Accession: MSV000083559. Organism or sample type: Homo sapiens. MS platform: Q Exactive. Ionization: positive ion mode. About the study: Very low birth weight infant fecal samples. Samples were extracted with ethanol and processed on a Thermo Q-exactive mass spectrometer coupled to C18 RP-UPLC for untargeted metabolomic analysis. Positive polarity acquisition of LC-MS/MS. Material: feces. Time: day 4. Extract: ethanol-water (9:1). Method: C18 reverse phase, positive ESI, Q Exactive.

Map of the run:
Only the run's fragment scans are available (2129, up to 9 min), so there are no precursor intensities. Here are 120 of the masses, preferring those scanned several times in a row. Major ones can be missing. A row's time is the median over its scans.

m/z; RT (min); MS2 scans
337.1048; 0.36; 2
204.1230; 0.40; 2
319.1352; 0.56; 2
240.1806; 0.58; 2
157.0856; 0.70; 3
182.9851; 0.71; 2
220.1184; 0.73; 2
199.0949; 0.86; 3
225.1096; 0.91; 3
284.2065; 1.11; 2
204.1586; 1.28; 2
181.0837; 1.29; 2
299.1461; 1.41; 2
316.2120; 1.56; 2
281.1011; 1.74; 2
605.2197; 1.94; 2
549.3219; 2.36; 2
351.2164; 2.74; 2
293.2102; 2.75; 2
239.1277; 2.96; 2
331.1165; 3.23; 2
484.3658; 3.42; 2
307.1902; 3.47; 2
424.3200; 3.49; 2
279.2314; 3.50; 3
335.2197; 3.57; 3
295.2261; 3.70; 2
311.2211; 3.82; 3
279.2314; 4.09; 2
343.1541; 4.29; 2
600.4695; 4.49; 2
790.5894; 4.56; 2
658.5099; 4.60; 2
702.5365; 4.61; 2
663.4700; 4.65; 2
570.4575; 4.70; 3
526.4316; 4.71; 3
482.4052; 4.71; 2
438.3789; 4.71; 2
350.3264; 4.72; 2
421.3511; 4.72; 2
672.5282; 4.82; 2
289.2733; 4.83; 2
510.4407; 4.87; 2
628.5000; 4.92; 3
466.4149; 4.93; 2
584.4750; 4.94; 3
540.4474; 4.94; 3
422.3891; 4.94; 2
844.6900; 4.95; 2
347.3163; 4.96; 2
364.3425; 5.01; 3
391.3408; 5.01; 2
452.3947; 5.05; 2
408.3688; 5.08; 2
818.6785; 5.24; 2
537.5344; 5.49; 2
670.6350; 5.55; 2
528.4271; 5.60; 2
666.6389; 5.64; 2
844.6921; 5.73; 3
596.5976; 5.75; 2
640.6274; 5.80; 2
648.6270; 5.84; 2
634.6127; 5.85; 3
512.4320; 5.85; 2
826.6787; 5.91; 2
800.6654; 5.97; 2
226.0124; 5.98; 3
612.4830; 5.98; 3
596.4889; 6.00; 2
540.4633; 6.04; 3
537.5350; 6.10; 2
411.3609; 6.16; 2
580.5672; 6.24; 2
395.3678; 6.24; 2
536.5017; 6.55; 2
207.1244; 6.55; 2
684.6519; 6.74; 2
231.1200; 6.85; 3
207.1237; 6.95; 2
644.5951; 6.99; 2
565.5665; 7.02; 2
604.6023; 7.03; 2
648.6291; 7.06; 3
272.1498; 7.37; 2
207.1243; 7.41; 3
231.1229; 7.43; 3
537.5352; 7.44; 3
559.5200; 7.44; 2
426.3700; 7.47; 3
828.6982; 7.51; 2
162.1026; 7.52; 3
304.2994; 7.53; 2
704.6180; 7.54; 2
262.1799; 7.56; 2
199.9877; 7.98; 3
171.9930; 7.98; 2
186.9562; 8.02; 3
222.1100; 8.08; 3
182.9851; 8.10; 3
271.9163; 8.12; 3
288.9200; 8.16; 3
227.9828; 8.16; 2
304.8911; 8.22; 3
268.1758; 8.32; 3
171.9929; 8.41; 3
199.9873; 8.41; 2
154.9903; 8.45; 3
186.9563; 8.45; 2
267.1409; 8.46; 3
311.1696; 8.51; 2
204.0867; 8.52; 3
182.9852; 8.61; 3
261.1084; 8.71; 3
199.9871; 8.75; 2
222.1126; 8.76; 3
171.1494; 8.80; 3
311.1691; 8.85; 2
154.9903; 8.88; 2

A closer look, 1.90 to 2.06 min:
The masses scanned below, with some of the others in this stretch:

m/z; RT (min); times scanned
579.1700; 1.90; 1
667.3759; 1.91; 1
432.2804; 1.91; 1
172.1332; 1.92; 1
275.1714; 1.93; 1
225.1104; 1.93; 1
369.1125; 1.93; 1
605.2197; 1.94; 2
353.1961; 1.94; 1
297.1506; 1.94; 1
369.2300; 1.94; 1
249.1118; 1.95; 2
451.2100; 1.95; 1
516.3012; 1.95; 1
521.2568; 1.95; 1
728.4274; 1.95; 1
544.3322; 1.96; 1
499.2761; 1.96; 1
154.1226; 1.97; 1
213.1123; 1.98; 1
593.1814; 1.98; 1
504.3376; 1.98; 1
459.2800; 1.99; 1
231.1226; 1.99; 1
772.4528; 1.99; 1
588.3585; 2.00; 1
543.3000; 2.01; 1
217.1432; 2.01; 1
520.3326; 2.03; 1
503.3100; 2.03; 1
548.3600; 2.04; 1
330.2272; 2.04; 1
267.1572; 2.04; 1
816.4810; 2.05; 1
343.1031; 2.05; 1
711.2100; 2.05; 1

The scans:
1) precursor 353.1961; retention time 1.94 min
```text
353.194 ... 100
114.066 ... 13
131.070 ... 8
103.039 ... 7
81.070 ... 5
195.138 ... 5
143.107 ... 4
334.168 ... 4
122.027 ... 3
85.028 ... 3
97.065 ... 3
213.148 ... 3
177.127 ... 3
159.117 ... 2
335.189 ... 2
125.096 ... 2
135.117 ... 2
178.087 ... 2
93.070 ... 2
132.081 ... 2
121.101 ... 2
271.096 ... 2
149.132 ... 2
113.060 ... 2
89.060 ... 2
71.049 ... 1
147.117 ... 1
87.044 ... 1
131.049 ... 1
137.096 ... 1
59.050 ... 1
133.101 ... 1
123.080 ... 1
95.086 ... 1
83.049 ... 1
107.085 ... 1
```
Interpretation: By mass alone: 159.117 C12H15+, 149.132 C11H17+, 147.117 C11H15+, 135.117 C10H15+, 133.101 C10H13+, 132.081 C9H10N+, 121.101 C9H13+, 107.085 C8H11+, 103.039 C4H7O3+, 95.086 C7H11+, 93.070 C7H9+, 89.060 C4H9O2+, 87.044 C4H7O2+, 85.028 C4H5O2+, 81.070 C6H9+, 59.050 C3H7O+. Formula: undetermined. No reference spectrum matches.

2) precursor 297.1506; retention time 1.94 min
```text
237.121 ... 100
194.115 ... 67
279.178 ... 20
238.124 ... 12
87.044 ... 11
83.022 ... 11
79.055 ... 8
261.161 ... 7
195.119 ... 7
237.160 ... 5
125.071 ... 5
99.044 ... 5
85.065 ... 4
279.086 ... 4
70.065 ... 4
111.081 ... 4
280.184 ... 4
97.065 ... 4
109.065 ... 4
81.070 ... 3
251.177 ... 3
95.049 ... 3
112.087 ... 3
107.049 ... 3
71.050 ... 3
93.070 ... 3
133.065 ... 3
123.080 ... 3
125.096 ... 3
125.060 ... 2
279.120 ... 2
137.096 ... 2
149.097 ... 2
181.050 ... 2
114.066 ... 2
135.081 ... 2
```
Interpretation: By mass alone: 87.044 C4H7O2+, 79.055 C6H7+. Formula: undetermined. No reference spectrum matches.

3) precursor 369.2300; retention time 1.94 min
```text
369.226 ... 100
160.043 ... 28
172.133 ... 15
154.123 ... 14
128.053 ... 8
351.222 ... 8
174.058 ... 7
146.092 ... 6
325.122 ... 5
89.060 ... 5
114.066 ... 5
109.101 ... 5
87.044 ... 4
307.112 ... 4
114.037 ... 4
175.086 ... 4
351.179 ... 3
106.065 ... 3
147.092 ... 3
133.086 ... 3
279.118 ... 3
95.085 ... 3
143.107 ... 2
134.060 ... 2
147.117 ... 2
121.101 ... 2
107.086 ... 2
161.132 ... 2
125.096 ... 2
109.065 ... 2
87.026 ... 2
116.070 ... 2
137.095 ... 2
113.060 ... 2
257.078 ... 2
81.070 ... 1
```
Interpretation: By mass alone: 161.132 C12H17+, 147.117 C11H15+, 121.101 C9H13+, 116.070 C5H10NO2+, 109.101 C8H13+, 107.086 C8H11+, 106.065 C7H8N+, 95.085 C7H11+, 89.060 C4H9O2+, 87.044 C4H7O2+. Commonly read as 89.060 (polyethylene glycol unit), though other structures fit. Formula: undetermined. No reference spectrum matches.

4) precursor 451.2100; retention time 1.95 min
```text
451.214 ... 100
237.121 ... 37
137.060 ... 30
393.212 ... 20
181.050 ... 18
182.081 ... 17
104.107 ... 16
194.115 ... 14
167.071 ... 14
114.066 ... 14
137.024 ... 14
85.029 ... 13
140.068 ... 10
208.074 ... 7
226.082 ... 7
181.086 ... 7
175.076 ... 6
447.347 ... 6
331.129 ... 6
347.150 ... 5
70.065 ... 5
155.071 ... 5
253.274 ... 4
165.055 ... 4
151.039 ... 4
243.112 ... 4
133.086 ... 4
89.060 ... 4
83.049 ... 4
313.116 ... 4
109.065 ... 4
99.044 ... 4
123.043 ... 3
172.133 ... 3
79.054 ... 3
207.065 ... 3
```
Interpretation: By mass alone: 155.071 C8H11O3+, 104.107 C5H14NO+, 89.060 C4H9O2+, 85.029 C4H5O2+, 79.054 C6H7+, 70.065 C4H8N+. Commonly read as 104.107 (choline), though other structures fit. Formula: undetermined. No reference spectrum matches.

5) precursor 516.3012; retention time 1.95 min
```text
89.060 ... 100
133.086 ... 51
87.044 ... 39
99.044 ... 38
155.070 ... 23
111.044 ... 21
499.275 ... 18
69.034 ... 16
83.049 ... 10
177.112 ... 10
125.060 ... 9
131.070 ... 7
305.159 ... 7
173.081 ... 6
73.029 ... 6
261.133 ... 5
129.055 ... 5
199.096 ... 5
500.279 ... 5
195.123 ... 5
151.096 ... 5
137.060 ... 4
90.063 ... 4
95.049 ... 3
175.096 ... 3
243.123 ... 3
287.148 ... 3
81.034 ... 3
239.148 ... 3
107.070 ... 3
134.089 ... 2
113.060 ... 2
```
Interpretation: Best ion formula, uncertain: C22H46NO12+. Estimated probability 0.69.
Candidates for C22H42O12 [M+NH4]+, with the chance of each: OCCOCCOCCOCCOC1COC2C(OCCOCCOCCOCCO)COC12, p=28%; O=C(CCCCC(=O)OCCOCCOCCOCCO)OCCOCCOCCOCCO, p=6%; OCCOCCOCCOCCOCCOC1COC2C(OCCOCCOCCO)COC12 (in silico), p=3%; not listed, p=63%
Assigned peaks: 499.275 C22H43O12+; 261.133 C12H21O6+; 199.096 C10H15O4+; 195.123 C8H19O5+; 177.112 C8H17O4+; 173.081 C8H13O4+; 155.070 C8H11O3+; 151.096 C6H15O4+; 133.086 C6H13O3+; 131.070 C6H11O3+; 129.055 C6H9O3+; 125.060 C7H9O2+; 111.044 C6H7O2+; 99.044 C5H7O2+; 89.060 C4H9O2+; 87.044 C4H7O2+; 83.049 C5H7O+; 73.029 C3H5O2+; 69.034 C4H5O+

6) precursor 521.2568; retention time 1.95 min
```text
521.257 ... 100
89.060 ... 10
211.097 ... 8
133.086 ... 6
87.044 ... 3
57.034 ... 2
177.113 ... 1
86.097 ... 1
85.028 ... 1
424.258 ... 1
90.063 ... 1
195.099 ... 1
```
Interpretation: By mass alone: 89.060 C4H9O2+, 87.044 C4H7O2+, 86.097 C5H12N+, 85.028 C4H5O2+, 57.034 C3H5O+. Commonly read as 89.060 (polyethylene glycol unit), though other structures fit. Formula: undetermined. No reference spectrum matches.

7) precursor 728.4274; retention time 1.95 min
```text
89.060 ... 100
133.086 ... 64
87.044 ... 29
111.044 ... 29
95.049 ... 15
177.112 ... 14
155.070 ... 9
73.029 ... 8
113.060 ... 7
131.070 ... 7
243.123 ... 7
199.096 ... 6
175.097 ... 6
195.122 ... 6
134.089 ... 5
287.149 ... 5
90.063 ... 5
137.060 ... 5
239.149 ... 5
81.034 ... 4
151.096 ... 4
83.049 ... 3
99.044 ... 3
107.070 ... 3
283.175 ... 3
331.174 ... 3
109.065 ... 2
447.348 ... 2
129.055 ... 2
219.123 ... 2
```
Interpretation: By mass alone: 89.060 C4H9O2+, 87.044 C4H7O2+, 73.029 C3H5O2+. Commonly read as 89.060 (polyethylene glycol unit), though other structures fit. Formula: undetermined. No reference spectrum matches.

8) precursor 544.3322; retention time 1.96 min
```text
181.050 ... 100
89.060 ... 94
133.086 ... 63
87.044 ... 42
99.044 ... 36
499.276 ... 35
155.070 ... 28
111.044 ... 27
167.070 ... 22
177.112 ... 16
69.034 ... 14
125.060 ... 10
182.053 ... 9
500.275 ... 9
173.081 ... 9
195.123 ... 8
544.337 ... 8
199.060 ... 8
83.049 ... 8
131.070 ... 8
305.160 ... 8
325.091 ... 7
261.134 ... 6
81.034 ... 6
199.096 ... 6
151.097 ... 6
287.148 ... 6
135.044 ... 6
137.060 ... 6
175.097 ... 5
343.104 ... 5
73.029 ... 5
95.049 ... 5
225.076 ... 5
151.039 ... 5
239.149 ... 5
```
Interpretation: Best ion formula, uncertain: C24H50NO12+. Estimated probability 0.63.
Assigned peaks: 544.337 C24H50NO12+ precursor; 499.276 C22H43O12+; 287.148 C14H23O6+; 261.134 C12H21O6+; 239.149 C10H23O6+; 225.076 C11H13O5+; 199.096 C10H15O4+; 199.060 C9H11O5+; 195.123 C8H19O5+; 181.050 C9H9O4+; 177.112 C8H17O4+; 175.097 C8H15O4+; 173.081 C8H13O4+; 167.070 C9H11O3+; 155.070 C8H11O3+; 151.097 C6H15O4+; 151.039 C8H7O3+; 137.060 C8H9O2+; 135.044 C8H7O2+; 133.086 C6H13O3+; 131.070 C6H11O3+; 125.060 C7H9O2+; 111.044 C6H7O2+; 99.044 C5H7O2+; 95.049 C6H7O+; 89.060 C4H9O2+; 87.044 C4H7O2+; 83.049 C5H7O+; 81.034 C5H5O+; 73.029 C3H5O2+; 69.034 C4H5O+

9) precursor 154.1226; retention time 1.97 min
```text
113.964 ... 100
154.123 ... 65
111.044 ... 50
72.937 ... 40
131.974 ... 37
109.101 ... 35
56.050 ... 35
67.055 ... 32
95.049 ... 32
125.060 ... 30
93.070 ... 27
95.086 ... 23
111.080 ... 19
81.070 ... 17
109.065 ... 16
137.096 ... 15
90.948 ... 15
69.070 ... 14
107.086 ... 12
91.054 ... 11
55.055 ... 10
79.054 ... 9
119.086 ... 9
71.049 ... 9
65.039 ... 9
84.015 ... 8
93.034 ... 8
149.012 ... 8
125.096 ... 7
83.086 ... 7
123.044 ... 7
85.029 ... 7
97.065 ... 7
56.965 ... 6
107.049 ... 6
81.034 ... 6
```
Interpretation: The ion is C9H16NO+. Estimated probability 0.96.
Assigned peaks: 154.123 C9H16NO+ precursor; 137.096 C9H13O+; 125.096 C8H13O+; 119.086 C9H11+; 111.080 C7H11O+; 109.101 C8H13+; 109.065 C7H9O+; 107.086 C8H11+; 97.065 C6H9O+; 95.086 C7H11+; 95.049 C6H7O+; 93.070 C7H9+; 91.054 C7H7+; 83.086 C6H11+; 81.070 C6H9+; 81.034 C5H5O+; 79.054 C6H7+; 71.049 C4H7O+; 69.070 C5H9+; 67.055 C5H7+; 65.039 C5H5+; 55.055 C4H7+

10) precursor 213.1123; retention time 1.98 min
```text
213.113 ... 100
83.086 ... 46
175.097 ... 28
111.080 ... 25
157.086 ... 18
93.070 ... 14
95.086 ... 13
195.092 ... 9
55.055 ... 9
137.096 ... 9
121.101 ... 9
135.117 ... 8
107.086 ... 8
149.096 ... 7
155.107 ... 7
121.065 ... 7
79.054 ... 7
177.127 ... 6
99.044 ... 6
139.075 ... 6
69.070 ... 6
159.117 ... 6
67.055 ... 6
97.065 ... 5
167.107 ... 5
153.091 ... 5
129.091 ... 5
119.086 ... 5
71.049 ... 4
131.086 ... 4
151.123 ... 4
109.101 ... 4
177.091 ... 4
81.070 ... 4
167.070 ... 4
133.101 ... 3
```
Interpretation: Ion C11H17O4+, likely [M+H]+ of C11H16O4; structure open. Estimated probability 0.78.
Candidates for C11H16O4 [M+H]+, with the chance of each: 8-oxo-8-prop-2-ynoxyoctanoic acid, C#CCOC(=O)CCCCCCC(=O)O, p=24%; not listed, p=76%
Assigned peaks: 213.113 C11H17O4+ precursor; 177.091 C11H13O2+; 175.097 C8H15O4+; 167.107 C10H15O2+; 167.070 C9H11O3+; 157.086 C8H13O3+; 155.107 C9H15O2+; 153.091 C9H13O2+; 149.096 C10H13O+; 139.075 C8H11O2+; 137.096 C9H13O+; 135.117 C10H15+; 133.101 C10H13+; 131.086 C10H11+; 129.091 C7H13O2+; 121.101 C9H13+; 121.065 C8H9O+; 119.086 C9H11+; 111.080 C7H11O+; 109.101 C8H13+; 107.086 C8H11+; 99.044 C5H7O2+; 97.065 C6H9O+; 95.086 C7H11+; 93.070 C7H9+; 83.086 C6H11+; 81.070 C6H9+; 79.054 C6H7+; 71.049 C4H7O+; 69.070 C5H9+; 67.055 C5H7+; 55.055 C4H7+

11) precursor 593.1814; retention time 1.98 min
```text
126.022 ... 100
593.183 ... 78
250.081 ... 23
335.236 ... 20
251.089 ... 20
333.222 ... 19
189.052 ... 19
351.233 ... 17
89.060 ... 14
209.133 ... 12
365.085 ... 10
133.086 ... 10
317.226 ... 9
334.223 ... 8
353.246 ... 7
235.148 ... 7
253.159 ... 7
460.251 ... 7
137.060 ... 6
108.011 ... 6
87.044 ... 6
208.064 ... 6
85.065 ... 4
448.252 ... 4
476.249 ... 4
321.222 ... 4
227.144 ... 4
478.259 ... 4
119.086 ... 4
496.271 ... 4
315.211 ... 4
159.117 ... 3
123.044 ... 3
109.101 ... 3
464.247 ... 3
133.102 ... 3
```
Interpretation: Ion C26H34NaO14+, likely [M+Na]+ of C26H34O14; structure open. This scan alone may not settle the call. Estimated probability 0.84.
Candidates for C26H34O14 [M+Na]+, with the chance of each: COc1cc(C(=O)OCC2OC(Oc3c(OC)cc(CC(O)CO)cc3OC)C(O)C(O)C2O)cc(OC)c1O (in silico), p=11%; not listed, p=89%
Assigned peaks: 593.183 C26H34NaO14+ precursor; 253.159 C18H21O+; 251.089 C11H16NaO5+; 250.081 C11H15NaO5+•; 235.148 C18H19+; 209.133 C16H17+; 189.052 C9H10NaO3+; 137.060 C8H9O2+; 133.086 C6H13O3+; 89.060 C4H9O2+; 87.044 C4H7O2+; 85.065 C5H9O+

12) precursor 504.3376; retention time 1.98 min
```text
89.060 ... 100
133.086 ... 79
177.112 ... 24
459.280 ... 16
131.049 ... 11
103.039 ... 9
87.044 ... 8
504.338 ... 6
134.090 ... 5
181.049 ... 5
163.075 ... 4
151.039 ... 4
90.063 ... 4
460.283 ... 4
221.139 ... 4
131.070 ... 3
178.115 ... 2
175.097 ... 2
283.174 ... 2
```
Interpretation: [M+NH4]+ of C22H46O11; best candidate, uncertain: CCOCCOCCOCCOCCOCCOCCOCCOCCOCCOCCO. Estimated probability 0.63. Likely class: Organooxygen compounds.
Candidates for C22H46O11 [M+NH4]+, with the chance of each: CCOCCOCCOCCOCCOCCOCCOCCOCCOCCOCCO, p=63%; OCCOCCOCCOCCOCCCCOCCOCCOCCOCCOCCO, p=3%; not listed, p=34%
Assigned peaks: 504.338 C22H50NO11+ precursor; 459.280 C20H43O11+; 181.049 C9H9O4+; 177.112 C8H17O4+; 163.075 C10H11O2+; 133.086 C6H13O3+; 131.049 C9H7O+; 103.039 C4H7O3+; 89.060 C4H9O2+; 87.044 C4H7O2+

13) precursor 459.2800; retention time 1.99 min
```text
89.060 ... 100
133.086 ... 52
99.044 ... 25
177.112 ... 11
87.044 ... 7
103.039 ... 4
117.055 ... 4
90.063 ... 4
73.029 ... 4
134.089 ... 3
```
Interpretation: Likely decaethylene glycol, OCCOCCOCCOCCOCCOCCOCCOCCOCCOCCO (C20H42O11, [M+H]+). Estimated probability 0.76. Likely class: Organooxygen compounds.
Candidates for C20H42O11 [M+H]+, with the chance of each: decaethylene glycol, OCCOCCOCCOCCOCCOCCOCCOCCOCCOCCO, p=76%; not listed, p=24%
Assigned peaks: 177.112 C8H17O4+ (*CCOCCOCCOCCO); 133.086 C6H13O3+ (*CCOCCOCCO); 103.039 C4H7O3+; 99.044 C5H7O2+; 89.060 C4H9O2+ (*CCOCCO); 87.044 C4H7O2+

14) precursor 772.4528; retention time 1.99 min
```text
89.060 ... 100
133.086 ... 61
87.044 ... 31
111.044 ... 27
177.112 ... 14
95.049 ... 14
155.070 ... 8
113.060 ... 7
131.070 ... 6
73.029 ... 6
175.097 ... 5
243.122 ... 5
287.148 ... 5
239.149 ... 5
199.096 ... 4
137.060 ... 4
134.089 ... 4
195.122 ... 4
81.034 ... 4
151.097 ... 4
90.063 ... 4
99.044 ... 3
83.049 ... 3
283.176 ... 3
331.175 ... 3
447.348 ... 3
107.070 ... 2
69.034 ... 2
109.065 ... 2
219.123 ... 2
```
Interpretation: By mass alone: 89.060 C4H9O2+, 87.044 C4H7O2+, 73.029 C3H5O2+. Commonly read as 89.060 (polyethylene glycol unit), though other structures fit. Formula: undetermined. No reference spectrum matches.

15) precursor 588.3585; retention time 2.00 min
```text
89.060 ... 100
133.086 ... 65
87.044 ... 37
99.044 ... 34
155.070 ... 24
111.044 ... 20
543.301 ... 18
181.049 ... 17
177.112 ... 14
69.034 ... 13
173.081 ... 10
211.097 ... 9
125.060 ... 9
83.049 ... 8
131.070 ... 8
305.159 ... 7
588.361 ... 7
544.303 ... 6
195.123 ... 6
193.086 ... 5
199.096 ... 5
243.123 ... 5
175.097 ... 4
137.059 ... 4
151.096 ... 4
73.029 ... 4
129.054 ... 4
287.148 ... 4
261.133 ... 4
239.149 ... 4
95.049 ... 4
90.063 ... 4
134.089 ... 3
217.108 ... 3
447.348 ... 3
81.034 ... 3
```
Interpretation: Ion C26H54NO13+, likely [M+NH4]+ of C26H50O13; structure open. Estimated probability 0.86.
Assigned peaks: 588.361 C26H54NO13+ precursor; 543.301 C24H47O13+; 305.159 C14H25O7+; 287.148 C14H23O6+; 243.123 C12H19O5+; 211.097 C11H15O4+; 199.096 C10H15O4+; 195.123 C8H19O5+; 193.086 C11H13O3+; 181.049 C9H9O4+; 177.112 C8H17O4+; 175.097 C8H15O4+; 173.081 C8H13O4+; 155.070 C8H11O3+; 151.096 C6H15O4+; 137.059 C8H9O2+; 133.086 C6H13O3+; 131.070 C6H11O3+; 129.054 C6H9O3+; 125.060 C7H9O2+; 111.044 C6H7O2+; 99.044 C5H7O2+; 89.060 C4H9O2+; 87.044 C4H7O2+; 83.049 C5H7O+; 73.029 C3H5O2+; 69.034 C4H5O+

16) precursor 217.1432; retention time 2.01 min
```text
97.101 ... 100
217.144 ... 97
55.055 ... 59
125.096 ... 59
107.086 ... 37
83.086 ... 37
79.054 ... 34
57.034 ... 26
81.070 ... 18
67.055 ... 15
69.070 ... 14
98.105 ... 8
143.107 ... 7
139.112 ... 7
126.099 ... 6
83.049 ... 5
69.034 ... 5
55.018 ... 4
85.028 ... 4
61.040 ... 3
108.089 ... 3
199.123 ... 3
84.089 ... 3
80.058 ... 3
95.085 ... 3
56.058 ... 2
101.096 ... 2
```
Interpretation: A weak lead: MG 8:0;O, C11H22O5, [M+H-H2O]+. Estimated probability 0.78.
Assigned peaks: 217.144 C11H21O4+ precursor; 143.107 C8H15O2+; 139.112 C9H15O+; 125.096 C8H13O+; 107.086 C8H11+; 97.101 C7H13+; 85.028 C4H5O2+; 83.086 C6H11+; 83.049 C5H7O+; 81.070 C6H9+; 79.054 C6H7+; 69.070 C5H9+; 69.034 C4H5O+; 67.055 C5H7+; 57.034 C3H5O+; 55.055 C4H7+; 55.018 C3H3O+

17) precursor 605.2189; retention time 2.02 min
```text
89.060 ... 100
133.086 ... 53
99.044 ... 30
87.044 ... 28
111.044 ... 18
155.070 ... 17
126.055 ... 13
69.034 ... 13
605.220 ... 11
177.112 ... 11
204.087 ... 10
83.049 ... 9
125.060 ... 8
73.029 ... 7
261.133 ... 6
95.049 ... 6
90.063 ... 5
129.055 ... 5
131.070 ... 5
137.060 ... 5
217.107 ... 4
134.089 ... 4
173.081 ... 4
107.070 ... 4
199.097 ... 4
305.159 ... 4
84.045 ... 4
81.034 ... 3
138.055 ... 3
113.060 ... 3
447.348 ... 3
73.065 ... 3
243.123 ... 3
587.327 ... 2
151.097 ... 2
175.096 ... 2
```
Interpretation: Tentatively Lyoniresinol 9'-glucoside, COc1cc(C2c3c(cc(OC)c(O)c3OC)CC(CO)C2COC2OC(CO)C(O)C(O)C2O)cc(OC)c1O or a related isomer (C28H38O13, [M+Na]+). This scan alone may not settle the call. Estimated probability 0.64.
Candidates for C28H38O13 [M+Na]+, with the chance of each: Lyoniresinol 9'-glucoside, COc1cc(C2c3c(cc(OC)c(O)c3OC)CC(CO)C2COC2OC(CO)C(O)C(O)C2O)cc(OC)c1O, p=21%; Lyoniresinol 9-glucoside, COc1cc(C2c3c(cc(OC)c(O)c3OC)CC(COC3OC(CO)C(O)C(O)C3O)C2CO)cc(OC)c1O, p=4%; COc1cc(C2c3c(cc(OC)c(O)c3OC)CC(CO)C2C2(OC)OC(CO)C(O)C(O)C2O)cc(OC)c1O, p=3%; not listed, p=72%
Assigned peaks: 605.220 C28H38NaO13+ precursor; 261.133 C12H21O6+; 177.112 C8H17O4+; 155.070 C8H11O3+; 137.060 C8H9O2+; 133.086 C6H13O3+; 131.070 C6H11O3+; 129.055 C6H9O3+; 125.060 C7H9O2+; 111.044 C6H7O2+; 99.044 C5H7O2+; 95.049 C6H7O+; 89.060 C4H9O2+; 87.044 C4H7O2+; 83.049 C5H7O+; 73.029 C3H5O2+; 69.034 C4H5O+

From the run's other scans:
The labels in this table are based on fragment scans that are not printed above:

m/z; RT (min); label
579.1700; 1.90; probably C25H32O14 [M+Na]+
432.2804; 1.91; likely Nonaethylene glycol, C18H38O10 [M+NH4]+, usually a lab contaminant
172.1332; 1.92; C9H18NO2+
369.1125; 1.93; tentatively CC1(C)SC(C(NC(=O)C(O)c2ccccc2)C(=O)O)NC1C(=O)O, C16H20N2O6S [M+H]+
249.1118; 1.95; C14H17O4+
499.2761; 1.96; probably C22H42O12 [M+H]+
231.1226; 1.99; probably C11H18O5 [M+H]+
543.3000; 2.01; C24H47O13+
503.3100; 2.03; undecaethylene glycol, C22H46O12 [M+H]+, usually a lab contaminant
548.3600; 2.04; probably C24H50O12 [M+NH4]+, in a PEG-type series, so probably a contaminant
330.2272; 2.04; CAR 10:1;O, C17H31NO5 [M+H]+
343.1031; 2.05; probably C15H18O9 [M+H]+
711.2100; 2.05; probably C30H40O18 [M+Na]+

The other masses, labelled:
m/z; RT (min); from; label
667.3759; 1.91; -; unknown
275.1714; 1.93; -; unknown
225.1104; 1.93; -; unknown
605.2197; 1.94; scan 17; tentatively Lyoniresinol 9'-glucoside or an isomer, C28H38O13 [M+Na]+
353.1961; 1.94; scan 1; unknown
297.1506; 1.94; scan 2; unknown
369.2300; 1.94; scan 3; unknown
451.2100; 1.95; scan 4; unknown
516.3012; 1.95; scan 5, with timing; probably [M+NH4]+ of the molecule that gives 499.2761 (C22H42O12)
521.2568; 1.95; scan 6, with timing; probably [M+Na]+ of the molecule that gives 499.2761 (C22H42O12)
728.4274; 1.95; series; likely a PEG-type polymer or detergent, in a series 44.026 Da apart in neutral mass
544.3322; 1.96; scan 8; tentatively C24H50NO12+, in a PEG-type series, so probably a contaminant
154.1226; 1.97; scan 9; C9H16NO+
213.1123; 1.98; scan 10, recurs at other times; probably C11H16O4 [M+H]+ (perhaps background, or a peak's tail)
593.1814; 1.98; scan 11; probably C26H34O14 [M+Na]+
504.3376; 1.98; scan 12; tentatively CCOCCOCCOCCOCCOCCOCCOCCOCCOCCOCCO, C22H46O11 [M+NH4]+, usually a lab contaminant
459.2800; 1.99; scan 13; likely decaethylene glycol, C20H42O11 [M+H]+, usually a lab contaminant
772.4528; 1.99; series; likely a PEG-type polymer or detergent, in a series 44.026 Da apart in neutral mass
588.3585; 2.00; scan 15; probably C26H50O13 [M+NH4]+, in a PEG-type series, so probably a contaminant
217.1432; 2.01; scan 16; tentatively MG 8:0;O, C11H22O5 [M+H-H2O]+
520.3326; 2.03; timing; probably [M+NH4]+ of the molecule that gives 503.3100 (undecaethylene glycol), usually a lab contaminant
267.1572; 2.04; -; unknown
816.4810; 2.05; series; likely a PEG-type polymer or detergent, in a series 44.026 Da apart in neutral mass

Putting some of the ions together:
- At 1.96 min, 3 masses probably come from one molecule, C22H42O12: 499.2761 [M+H]+, 521.2568 [M+Na]+ and 516.3012 [M+NH4]+.
- At 2.03 min, 2 masses probably come from one molecule, undecaethylene glycol (C22H46O12), usually a lab contaminant: 503.3100 [M+H]+ and 520.3326 [M+NH4]+.